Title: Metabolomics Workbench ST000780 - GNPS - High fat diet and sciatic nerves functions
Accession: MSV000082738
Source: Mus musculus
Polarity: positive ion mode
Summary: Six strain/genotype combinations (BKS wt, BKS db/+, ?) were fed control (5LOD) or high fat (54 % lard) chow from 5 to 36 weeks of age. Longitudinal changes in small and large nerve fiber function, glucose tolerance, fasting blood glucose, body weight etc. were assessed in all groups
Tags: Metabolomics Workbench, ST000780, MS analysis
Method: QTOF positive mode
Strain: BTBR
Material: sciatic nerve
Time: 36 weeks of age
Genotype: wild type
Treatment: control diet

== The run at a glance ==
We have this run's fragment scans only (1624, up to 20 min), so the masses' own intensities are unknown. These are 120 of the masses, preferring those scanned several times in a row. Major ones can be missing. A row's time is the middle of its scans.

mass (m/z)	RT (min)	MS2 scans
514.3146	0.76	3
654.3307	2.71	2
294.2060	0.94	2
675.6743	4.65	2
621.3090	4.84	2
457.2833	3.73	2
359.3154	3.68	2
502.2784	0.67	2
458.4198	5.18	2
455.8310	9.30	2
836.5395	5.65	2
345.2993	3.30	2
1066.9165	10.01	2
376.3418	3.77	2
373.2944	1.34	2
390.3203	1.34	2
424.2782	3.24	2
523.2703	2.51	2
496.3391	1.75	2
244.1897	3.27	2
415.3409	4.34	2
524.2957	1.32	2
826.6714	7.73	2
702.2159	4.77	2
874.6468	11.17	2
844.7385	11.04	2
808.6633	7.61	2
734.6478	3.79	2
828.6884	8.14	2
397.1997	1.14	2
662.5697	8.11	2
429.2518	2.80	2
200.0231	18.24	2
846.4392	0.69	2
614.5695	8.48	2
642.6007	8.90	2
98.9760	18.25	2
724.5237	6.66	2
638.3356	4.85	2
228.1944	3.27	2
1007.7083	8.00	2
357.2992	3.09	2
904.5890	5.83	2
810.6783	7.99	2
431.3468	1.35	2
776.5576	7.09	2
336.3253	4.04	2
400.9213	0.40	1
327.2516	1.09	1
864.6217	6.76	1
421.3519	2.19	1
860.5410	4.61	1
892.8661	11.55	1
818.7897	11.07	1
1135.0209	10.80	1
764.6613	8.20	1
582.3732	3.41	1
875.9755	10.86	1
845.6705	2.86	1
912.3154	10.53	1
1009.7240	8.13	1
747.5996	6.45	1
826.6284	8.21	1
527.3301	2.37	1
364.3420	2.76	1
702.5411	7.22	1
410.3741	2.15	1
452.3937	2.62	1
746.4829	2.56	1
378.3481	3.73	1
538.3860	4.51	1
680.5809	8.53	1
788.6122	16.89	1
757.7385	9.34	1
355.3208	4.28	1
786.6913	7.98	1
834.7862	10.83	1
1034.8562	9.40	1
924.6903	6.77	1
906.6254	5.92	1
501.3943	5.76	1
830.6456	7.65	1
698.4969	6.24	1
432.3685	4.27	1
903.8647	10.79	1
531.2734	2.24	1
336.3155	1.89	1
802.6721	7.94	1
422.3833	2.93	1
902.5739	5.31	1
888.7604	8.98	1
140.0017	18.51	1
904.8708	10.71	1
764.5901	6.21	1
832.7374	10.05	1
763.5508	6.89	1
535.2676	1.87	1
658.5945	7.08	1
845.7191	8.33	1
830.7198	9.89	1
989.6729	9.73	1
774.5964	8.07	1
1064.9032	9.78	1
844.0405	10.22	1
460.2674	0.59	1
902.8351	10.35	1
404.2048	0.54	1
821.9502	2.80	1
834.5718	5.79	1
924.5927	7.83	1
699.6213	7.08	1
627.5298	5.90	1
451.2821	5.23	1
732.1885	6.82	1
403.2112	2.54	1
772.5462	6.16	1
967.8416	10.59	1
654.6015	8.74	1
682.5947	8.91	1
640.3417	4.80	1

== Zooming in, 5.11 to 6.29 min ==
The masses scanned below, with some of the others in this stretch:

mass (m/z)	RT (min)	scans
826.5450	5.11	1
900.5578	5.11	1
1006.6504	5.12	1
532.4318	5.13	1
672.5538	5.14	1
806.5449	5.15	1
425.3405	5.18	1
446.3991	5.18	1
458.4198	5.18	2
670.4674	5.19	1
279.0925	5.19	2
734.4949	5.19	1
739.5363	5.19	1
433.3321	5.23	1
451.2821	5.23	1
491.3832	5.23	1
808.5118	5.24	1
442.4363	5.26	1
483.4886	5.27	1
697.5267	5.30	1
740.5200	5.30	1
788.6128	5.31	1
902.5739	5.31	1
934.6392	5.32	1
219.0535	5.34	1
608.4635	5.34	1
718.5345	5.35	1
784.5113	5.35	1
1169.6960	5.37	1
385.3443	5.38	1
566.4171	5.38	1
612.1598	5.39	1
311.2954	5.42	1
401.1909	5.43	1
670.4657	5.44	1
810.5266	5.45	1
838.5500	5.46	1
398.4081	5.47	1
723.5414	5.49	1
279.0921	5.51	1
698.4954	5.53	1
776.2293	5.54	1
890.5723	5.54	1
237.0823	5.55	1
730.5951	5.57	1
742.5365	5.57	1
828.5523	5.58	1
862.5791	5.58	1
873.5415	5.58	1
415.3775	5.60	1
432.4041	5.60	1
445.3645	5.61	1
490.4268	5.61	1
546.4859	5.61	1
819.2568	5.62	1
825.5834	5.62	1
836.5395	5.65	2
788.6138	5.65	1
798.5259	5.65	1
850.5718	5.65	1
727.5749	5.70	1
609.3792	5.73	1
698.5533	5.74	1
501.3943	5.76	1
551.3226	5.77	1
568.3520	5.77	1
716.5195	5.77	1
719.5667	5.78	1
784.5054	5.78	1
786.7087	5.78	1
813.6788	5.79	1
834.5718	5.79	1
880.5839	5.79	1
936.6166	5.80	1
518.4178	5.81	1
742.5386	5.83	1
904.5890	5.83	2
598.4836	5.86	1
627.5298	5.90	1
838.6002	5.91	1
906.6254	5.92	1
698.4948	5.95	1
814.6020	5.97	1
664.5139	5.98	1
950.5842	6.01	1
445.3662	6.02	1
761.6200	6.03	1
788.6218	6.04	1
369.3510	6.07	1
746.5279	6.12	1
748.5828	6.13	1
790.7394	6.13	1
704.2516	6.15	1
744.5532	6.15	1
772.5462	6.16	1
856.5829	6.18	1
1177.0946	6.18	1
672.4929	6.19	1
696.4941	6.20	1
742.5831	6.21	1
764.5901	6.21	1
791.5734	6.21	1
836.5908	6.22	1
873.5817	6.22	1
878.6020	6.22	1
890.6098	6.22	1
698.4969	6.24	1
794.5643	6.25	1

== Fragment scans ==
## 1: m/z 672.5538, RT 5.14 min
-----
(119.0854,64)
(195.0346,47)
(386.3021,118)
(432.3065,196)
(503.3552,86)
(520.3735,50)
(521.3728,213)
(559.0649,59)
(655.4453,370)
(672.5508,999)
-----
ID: Small ions: 119.0854 C9H11+. No confident formula. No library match.

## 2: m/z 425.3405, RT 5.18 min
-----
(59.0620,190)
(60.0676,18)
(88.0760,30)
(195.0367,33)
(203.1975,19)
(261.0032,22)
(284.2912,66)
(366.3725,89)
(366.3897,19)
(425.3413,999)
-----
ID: Small ions: 88.0760 C4H10NO+. No confident formula. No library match.

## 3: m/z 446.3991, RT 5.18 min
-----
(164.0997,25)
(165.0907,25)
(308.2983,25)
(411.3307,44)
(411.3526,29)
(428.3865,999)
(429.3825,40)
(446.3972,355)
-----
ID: Tentative composition C29H52NO2+. Confidence 0.73.
Assigned peaks: 446.3972 = C29H52NO2+ precursor; 428.3865 = C29H50NO+
Possible structures for C29H51NO2 [M+H]+ (probability): 0.10 Cc1c(C)c2c(c(C)c1NO)CCC(C)(CCCC(C)CCCC(C)CCCC(C)C)O2; 0.04 Cc1c(N)c(C)c2c(c1CO)OC(C)(CCCC(C)CCCC(C)CCCC(C)C)CC2 (in silico); 0.86 something else

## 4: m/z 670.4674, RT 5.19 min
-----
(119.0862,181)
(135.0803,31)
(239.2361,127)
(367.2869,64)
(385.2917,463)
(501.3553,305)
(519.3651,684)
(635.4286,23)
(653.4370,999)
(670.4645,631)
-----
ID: Tentative composition C40H64NO7+.

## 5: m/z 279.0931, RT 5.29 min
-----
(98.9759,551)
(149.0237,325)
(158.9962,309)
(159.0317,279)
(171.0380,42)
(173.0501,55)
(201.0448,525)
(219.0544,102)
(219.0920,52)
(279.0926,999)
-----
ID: Composition C18H16OP+; not identified further. Some main peaks are unassigned, so the spectrum may be mixed.

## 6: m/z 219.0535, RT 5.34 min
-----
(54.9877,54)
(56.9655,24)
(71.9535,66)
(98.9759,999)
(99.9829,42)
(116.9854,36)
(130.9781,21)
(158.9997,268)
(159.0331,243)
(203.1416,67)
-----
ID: Likely metal adduct ion. Confidence 0.60.

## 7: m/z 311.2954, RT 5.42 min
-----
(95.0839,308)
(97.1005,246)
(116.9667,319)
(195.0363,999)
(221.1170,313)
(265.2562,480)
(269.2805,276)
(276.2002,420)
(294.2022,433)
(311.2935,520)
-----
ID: Composition C20H39O2+; not identified further. A better scan would help confirm this. Some main peaks are unassigned, so the spectrum may be mixed.

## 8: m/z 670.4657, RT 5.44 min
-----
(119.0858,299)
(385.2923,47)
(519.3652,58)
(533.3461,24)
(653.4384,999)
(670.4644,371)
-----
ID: Ion C40H64NO7+, likely [M+NH4]+ of C40H60O7; structure open. Confidence 0.78.
Assigned peaks: 670.4644 = C40H64NO7+ precursor; 653.4384 = C40H61O7+; 519.3652 = C31H51O6+; 119.0858 = C9H11+

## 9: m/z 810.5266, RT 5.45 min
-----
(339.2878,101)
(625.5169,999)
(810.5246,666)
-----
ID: Composition C44H77NO10P+; not identified further.

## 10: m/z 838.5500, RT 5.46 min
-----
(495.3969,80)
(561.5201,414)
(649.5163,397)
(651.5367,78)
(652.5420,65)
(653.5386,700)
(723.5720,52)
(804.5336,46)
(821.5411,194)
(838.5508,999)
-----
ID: Tentatively the lipid PS 40:6 (C46H78NO10P, [M+H]+). The selected precursor is its M+2 isotope peak. Confidence 0.65.

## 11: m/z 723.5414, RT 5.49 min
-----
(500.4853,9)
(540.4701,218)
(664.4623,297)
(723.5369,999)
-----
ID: Composition C39H77N2NaO6P+; not identified further.

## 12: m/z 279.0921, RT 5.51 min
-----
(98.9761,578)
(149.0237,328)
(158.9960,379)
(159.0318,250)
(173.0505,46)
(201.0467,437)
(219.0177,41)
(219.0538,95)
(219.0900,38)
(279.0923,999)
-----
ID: Composition C18H16OP+; not identified further. Some main peaks are unassigned, so the spectrum may be mixed.

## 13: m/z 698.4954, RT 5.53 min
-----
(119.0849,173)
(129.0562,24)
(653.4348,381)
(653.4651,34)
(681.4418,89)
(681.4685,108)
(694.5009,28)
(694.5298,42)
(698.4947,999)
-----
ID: Losses from the precursor: NH3 to 681.4685. Formula candidates: C37H68N3O9+, score 0.14. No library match.

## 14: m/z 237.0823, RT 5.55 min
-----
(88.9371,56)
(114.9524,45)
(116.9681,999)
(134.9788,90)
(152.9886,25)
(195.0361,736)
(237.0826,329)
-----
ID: Likely inorganic or metal-containing ion. Confidence 0.93.

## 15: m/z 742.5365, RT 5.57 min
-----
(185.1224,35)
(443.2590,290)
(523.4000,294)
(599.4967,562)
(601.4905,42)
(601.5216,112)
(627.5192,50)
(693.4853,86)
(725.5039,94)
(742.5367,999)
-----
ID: Likely the lipid PA 38:4 (C41H73O8P, [M+NH4]+). A better scan would help confirm this. Confidence 0.70.
Assigned peaks: 742.5367 = C41H77NO8P+ precursor; 693.4853 = C40H70O7P+; 601.5216 = C39H69O4+; 443.2590 = C23H40O6P+

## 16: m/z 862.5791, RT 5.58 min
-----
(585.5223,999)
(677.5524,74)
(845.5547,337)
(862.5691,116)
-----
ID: Likely the lipid PI O-36:4 (C45H81O12P, [M+NH4]+). Confidence 0.85.
Assigned peaks: 845.5547 = C45H82O12P+; 585.5223 = C39H69O3+

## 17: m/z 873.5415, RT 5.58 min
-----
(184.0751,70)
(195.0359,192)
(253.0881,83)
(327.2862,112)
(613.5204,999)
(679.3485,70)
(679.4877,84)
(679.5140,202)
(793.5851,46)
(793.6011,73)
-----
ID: Lipid PI 37:4 (C46H81O13P, [M+H]+); chains and positions are not fixed. Confidence 0.94.
Assigned peaks: 793.5851 = C46H81O10+; 679.5140 = C40H71O8+; 679.3485 = C32H56O13P+; 613.5204 = C40H69O4+

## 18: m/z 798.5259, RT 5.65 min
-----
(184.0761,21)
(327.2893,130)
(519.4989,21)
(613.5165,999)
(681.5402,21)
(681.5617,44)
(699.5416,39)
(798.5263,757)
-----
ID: Level 3: PS 37:4 | C43H76NO10P | [M+H]+.
Assigned peaks: 798.5263 = C43H77NO10P+ precursor; 613.5165 = C40H69O4+; 327.2893 = C20H39O3+

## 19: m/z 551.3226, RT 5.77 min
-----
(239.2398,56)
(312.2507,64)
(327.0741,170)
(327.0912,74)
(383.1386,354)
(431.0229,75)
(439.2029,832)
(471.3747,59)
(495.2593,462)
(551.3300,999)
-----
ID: Tentative composition C34H48O4P+. A better scan would help confirm this. Confidence 0.72.
Assigned peaks: 551.3300 = C34H48O4P+ precursor; 439.2029 = C26H32O4P+; 383.1386 = C22H24O4P+
Possible structures for C34H47O4P [M+H]+ (probability): 0.34 bis(2,4-ditert-butylphenyl) phenyl phosphate, CC(C)(C)c1ccc(OP(=O)(Oc2ccccc2)Oc2ccc(C(C)(C)C)cc2C(C)(C)C)c(C(C)(C)C)c1; 0.66 something else

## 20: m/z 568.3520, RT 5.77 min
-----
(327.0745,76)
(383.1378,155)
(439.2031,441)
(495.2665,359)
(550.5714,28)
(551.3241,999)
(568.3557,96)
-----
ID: Tentative composition C34H51NO4P+. This ion alone may not settle the call.

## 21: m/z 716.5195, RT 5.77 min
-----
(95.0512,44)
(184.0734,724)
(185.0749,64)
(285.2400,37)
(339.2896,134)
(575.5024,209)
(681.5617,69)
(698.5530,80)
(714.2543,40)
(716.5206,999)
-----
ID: Composition C39H75NO8P+; not identified further. Confidence 0.99.
Assigned peaks: 716.5206 = C39H75NO8P+ precursor; 575.5024 = C37H67O4+; 339.2896 = C21H39O3+; 184.0734 = C5H15NO4P+

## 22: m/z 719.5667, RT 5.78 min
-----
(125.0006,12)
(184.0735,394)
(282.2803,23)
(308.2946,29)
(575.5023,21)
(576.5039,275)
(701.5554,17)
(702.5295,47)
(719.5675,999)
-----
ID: Tentative composition C39H80N2O7P+. Confidence 0.65.
Assigned peaks: 719.5675 = C39H80N2O7P+ precursor; 701.5554 = C39H78N2O6P+; 308.2946 = C20H38NO+; 282.2803 = C18H36NO+; 184.0735 = C5H15NO4P+

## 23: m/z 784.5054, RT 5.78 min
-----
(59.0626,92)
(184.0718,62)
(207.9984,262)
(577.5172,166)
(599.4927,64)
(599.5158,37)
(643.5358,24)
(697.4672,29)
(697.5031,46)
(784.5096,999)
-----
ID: Ion C40H76NNaO10P+, likely [M+Na]+ of C40H76NO10P; structure open. Confidence 0.89.
Assigned peaks: 784.5096 = C40H76NNaO10P+ precursor; 697.5031 = C36H74O10P+; 207.9984 = C3H8NNaO6P+

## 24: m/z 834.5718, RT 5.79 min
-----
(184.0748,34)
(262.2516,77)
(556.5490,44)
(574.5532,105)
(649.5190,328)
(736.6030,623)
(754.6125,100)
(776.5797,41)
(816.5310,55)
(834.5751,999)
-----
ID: Tentative composition C44H84NO11S+.

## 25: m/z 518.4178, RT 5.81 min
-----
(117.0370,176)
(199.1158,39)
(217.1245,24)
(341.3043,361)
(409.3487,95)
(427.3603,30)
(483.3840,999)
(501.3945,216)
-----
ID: Formula only (level 4): C32H52O4, [M+NH4]+.
Assigned peaks: 501.3945 = C32H53O4+; 483.3840 = C32H51O3+; 409.3487 = C29H45O+; 341.3043 = C21H41O3+

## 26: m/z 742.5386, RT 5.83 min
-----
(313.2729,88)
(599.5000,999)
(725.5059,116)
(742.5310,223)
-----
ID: Tentatively CCCCCC=CCC=CCC=CCC=CCCCC(=O)OC(COC(=O)CCCCCCCCCCCCCCC)COP(=O)(O)OCC or a related isomer (C41H73O8P, [M+NH4]+). Confidence 0.52. Likely class: Glycerophospholipids.
Assigned peaks: 742.5310 = C41H77NO8P+ precursor; 313.2729 = C19H37O3+

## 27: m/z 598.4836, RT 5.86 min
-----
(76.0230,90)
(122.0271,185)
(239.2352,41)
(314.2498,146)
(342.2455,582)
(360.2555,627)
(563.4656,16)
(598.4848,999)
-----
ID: Tentative composition C35H68NO4S+. Confidence 0.66.
Assigned peaks: 598.4848 = C35H68NO4S+ precursor; 360.2555 = C19H38NO3S+; 342.2455 = C19H36NO2S+; 122.0271 = C3H8NO2S+
Possible structures for C35H67NO4S [M+H]+ (probability): 0.24 2-[di(hexadecanoyl)amino]-3-sulfanylpropanoic acid, CCCCCCCCCCCCCCCC(=O)N(C(=O)CCCCCCCCCCCCCCC)C(CS)C(=O)O; 0.13 2-(hexadecanoylamino)-3-hexadecanoylsulfanylpropanoic acid, CCCCCCCCCCCCCCCC(=O)NC(CSC(=O)CCCCCCCCCCCCCCC)C(=O)O; 0.63 something else

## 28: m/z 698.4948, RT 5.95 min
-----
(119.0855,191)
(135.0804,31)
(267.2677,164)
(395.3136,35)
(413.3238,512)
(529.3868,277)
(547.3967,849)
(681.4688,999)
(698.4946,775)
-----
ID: Tentative composition C42H68NO7+. Confidence 0.64.
Assigned peaks: 698.4946 = C42H68NO7+ precursor; 681.4688 = C42H65O7+; 547.3967 = C33H55O6+; 529.3868 = C33H53O5+; 413.3238 = C24H45O5+; 267.2677 = C18H35O+; 119.0855 = C9H11+
Possible structures for C42H64O7 [M+NH4]+ (probability): 0.23 CCCCCCCCCCCCCCCCCC(=O)OCC(O)C1OC(c2ccc(C)c(C)c2)OC2COC(c3ccc(C)c(C)c3)OC21; 0.77 something else

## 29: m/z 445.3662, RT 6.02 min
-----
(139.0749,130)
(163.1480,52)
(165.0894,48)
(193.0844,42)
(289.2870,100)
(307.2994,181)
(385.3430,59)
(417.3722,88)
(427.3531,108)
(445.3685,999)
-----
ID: Losses from the precursor: CO to 417.3722. Small ions: 163.1480 C12H19+. No confident formula. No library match.

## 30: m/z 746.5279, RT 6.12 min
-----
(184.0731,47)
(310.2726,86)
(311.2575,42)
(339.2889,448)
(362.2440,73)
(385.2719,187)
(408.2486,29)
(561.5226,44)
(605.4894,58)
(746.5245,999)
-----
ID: Formula candidates: C40H77NO9P+, score 0.21. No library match. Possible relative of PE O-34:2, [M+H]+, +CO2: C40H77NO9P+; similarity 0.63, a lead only.

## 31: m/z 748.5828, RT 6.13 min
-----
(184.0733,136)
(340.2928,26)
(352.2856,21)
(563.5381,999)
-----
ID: Tentative composition C41H83NO8P+. Confidence 0.88. Likely class: Glycerophospholipids.
Assigned peaks: 563.5381 = C37H71O3+; 184.0733 = C5H15NO4P+

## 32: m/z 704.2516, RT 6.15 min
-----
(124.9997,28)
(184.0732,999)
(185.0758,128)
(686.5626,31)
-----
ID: Formula candidates: C38H39N3NaO9+, score 0.09. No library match.

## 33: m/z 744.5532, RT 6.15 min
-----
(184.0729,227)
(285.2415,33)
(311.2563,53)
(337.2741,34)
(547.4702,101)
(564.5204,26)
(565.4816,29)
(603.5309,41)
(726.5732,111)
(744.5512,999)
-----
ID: Tentative composition C41H79NO8P+. Confidence 0.77.
Assigned peaks: 744.5512 = C41H79NO8P+ precursor; 565.4816 = C35H65O5+; 547.4702 = C35H63O4+; 337.2741 = C21H37O3+; 311.2563 = C19H35O3+; 285.2415 = C17H33O3+; 184.0729 = C5H15NO4P+

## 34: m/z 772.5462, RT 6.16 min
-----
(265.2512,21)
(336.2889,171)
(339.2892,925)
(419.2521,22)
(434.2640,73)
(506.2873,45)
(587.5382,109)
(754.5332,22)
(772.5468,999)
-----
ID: Tentatively the lipid PS O-36:3 (C42H78NO9P, [M+H]+). Confidence 0.59.
Assigned peaks: 772.5468 = C42H79NO9P+ precursor; 587.5382 = C39H71O3+; 506.2873 = C24H45NO8P+; 339.2892 = C21H39O3+; 336.2889 = C21H38NO2+

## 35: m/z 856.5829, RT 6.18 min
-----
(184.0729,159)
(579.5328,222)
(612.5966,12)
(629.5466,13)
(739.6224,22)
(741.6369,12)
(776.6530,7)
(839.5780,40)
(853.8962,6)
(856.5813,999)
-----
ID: phosphatidylcholine; PC 42:9; C50H82NO8P; [M+H]+.
Assigned peaks: 856.5813 = C50H83NO8P+ precursor; 839.5780 = C50H82NO7P+•; 739.6224 = C48H83O5+; 579.5328 = C37H71O4+; 184.0729 = C5H15NO4P+

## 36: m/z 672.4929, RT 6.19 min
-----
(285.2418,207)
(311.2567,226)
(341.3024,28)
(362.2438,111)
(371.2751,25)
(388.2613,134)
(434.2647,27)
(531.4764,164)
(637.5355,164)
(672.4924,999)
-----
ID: Tentatively the lipid PE O-32:3 (C37H70NO7P, [M+H]+). Confidence 0.61.
Assigned peaks: 672.4924 = C37H71NO7P+ precursor; 531.4764 = C35H63O3+; 434.2647 = C21H41NO6P+; 388.2613 = C20H39NO4P+; 362.2438 = C18H37NO4P+; 311.2567 = C19H35O3+; 285.2418 = C17H33O3+

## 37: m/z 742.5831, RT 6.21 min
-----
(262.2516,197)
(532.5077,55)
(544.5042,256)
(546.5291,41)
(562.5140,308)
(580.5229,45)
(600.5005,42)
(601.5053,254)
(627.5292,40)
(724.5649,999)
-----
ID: Composition C42H80NO9+; not identified further. Confidence 0.99. Likely class: Sphingolipids.
Assigned peaks: 601.5053 = C35H69O7+; 562.5140 = C40H66O+•; 532.5077 = C35H66NO2+; 262.2516 = C18H32N+

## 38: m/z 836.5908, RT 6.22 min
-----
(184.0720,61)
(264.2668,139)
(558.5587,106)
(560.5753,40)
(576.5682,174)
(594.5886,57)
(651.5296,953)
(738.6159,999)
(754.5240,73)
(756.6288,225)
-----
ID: Composition C44H86NO11S+; not identified further.

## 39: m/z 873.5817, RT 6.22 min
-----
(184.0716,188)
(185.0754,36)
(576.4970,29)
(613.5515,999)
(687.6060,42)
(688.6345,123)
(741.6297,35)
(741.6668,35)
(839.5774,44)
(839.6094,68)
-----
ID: Tentative composition C47H86O12P+. This ion alone may not settle the call. Confidence 0.72.
Assigned peaks: 688.6345 = C45H84O4+•

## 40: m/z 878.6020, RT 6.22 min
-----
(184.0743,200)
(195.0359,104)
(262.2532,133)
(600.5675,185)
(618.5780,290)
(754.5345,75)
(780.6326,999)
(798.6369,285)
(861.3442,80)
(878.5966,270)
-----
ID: Likely the lipid SHexCer 40:2;O3 (C46H87NO12S, [M+H]+). A better scan would help confirm this. Confidence 0.77.
Assigned peaks: 878.5966 = C46H88NO12S+ precursor; 780.6326 = C46H86NO8+; 262.2532 = C18H32N+; 195.0359 = C9H9NO2S+•

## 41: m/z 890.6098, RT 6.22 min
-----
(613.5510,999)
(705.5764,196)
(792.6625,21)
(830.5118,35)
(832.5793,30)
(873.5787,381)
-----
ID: Likely the lipid PI O-38:4 (C47H85O12P, [M+NH4]+). Confidence 0.74.

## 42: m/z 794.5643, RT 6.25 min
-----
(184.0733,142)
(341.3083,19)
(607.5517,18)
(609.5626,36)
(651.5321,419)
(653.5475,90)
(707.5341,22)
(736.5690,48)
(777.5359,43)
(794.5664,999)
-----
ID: Composition C45H81NO8P+; not identified further. Confidence 0.95. Likely class: Glycerophospholipids.
Assigned peaks: 794.5664 = C45H81NO8P+ precursor; 609.5626 = C42H73O2+; 184.0733 = C5H15NO4P+

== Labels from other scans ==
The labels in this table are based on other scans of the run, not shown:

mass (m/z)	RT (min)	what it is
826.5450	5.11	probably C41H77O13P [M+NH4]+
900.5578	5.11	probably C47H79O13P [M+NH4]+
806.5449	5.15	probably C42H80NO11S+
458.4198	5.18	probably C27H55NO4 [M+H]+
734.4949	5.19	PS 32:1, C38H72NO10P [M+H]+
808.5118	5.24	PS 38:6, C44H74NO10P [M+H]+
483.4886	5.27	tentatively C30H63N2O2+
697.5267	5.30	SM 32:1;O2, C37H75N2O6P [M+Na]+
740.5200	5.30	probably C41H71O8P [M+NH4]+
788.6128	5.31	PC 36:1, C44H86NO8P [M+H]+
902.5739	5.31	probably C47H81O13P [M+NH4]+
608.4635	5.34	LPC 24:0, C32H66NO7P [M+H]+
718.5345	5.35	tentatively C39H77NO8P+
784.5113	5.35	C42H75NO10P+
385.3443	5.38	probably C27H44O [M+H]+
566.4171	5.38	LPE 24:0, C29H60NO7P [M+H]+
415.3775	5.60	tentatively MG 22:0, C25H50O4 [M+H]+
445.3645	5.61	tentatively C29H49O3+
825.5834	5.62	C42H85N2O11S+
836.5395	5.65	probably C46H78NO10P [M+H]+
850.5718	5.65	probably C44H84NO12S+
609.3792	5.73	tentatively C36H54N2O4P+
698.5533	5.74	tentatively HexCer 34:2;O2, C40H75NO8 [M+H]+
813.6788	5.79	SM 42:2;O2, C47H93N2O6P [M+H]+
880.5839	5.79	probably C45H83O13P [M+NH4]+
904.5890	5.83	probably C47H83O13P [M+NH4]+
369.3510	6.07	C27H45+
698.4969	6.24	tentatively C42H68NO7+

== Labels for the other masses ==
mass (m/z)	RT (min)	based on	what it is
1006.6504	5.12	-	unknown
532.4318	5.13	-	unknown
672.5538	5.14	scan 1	unknown
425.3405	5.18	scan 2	unknown
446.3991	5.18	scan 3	tentatively C29H52NO2+
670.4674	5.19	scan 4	tentatively C40H64NO7+
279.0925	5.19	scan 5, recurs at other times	probably C18H16OP+ (the spectrum may be mixed) (perhaps background, or a peak's tail)
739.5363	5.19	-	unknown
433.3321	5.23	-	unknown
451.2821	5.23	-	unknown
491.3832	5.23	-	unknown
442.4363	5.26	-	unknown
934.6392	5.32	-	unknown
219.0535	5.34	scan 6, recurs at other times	probably a metal adduct ion (perhaps background, or a peak's tail)
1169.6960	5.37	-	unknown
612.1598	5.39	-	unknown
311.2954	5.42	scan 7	probably C20H39O2+ (the spectrum may be mixed)
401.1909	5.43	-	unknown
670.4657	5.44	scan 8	probably C40H60O7 [M+NH4]+
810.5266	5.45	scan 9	probably C44H77NO10P+
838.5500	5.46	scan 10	perhaps an isotope peak of C46H79NO10P+
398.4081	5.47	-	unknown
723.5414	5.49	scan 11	probably C39H77N2NaO6P+
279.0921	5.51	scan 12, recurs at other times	probably C18H16OP+ (the spectrum may be mixed) (perhaps background, or a peak's tail)
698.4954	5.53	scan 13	unknown
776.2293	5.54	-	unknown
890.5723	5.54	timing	probably [M+NH4]+ of the molecule that gives 873.5415 (PI 37:4)
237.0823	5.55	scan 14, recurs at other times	probably an inorganic or metal-containing ion (perhaps background, or a peak's tail)
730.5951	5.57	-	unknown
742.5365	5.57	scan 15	likely PA 38:4, C41H73O8P [M+NH4]+
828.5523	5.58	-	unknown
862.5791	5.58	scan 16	likely PI O-36:4, C45H81O12P [M+NH4]+
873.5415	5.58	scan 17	PI 37:4, C46H81O13P [M+H]+
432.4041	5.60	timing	probably [M+NH4]+ of the molecule that gives 415.3775 (tentatively MG 22:0)
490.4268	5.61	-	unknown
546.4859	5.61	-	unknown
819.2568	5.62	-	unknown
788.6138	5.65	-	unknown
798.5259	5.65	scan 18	PS 37:4, C43H76NO10P [M+H]+
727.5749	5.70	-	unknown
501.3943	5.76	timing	probably [M+H]+ of the molecule that gives 518.4178 (C32H52O4)
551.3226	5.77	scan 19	tentatively C34H48O4P+
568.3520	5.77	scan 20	tentatively C34H51NO4P+
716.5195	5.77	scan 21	C39H75NO8P+
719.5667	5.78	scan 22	tentatively C39H80N2O7P+
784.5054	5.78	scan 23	probably C40H76NO10P [M+Na]+
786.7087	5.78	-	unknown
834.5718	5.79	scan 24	tentatively C44H84NO11S+
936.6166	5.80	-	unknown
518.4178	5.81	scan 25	probably C32H52O4 [M+NH4]+
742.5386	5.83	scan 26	tentatively CCCCCC=CCC=CCC=CCC=CCCCC(=O)OC(COC(=O)CCCCCCCCCCCCCCC)COP(=O)(O)OCC or an isomer, C41H73O8P [M+NH4]+
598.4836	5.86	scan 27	tentatively C35H68NO4S+
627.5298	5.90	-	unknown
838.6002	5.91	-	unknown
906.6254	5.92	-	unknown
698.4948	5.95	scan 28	tentatively C42H68NO7+
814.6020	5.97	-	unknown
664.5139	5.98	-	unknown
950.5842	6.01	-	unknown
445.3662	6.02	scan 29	unknown
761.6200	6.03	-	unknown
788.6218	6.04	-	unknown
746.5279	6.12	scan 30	unknown
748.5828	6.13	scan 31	tentatively C41H83NO8P+
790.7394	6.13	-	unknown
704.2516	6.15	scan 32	unknown
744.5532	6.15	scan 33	tentatively C41H79NO8P+
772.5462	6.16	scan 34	tentatively PS O-36:3, C42H78NO9P [M+H]+
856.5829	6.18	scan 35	PC 42:9, C50H82NO8P [M+H]+
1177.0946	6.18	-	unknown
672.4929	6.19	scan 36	tentatively PE O-32:3, C37H70NO7P [M+H]+
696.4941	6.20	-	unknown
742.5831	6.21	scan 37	C42H80NO9+
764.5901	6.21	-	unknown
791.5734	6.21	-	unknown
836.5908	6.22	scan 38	probably C44H86NO11S+
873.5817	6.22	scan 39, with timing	probably [M+H]+ of the molecule that gives 890.6098 (likely PI O-38:4)
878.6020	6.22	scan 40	likely SHexCer 40:2;O3, C46H87NO12S [M+H]+
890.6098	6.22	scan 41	likely PI O-38:4, C47H85O12P [M+NH4]+
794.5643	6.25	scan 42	C45H81NO8P+

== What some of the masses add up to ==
- At 5.58 min, 2 masses probably come from one molecule, PI 37:4 (C46H81O13P): 873.5415 [M+H]+ and 890.5723 [M+NH4]+.
- At 5.60 min, 2 masses probably come from one molecule, tentatively MG 22:0 (C25H50O4): 415.3775 [M+H]+ and 432.4041 [M+NH4]+.
- At 5.81 min, 2 masses probably come from one molecule, C32H52O4: 518.4178 [M+NH4]+ and 501.3943 [M+H]+.
- At 6.22 min, 2 masses probably come from one molecule, likely PI O-38:4 (C47H85O12P): 890.6098 [M+NH4]+ and 873.5817 [M+H]+.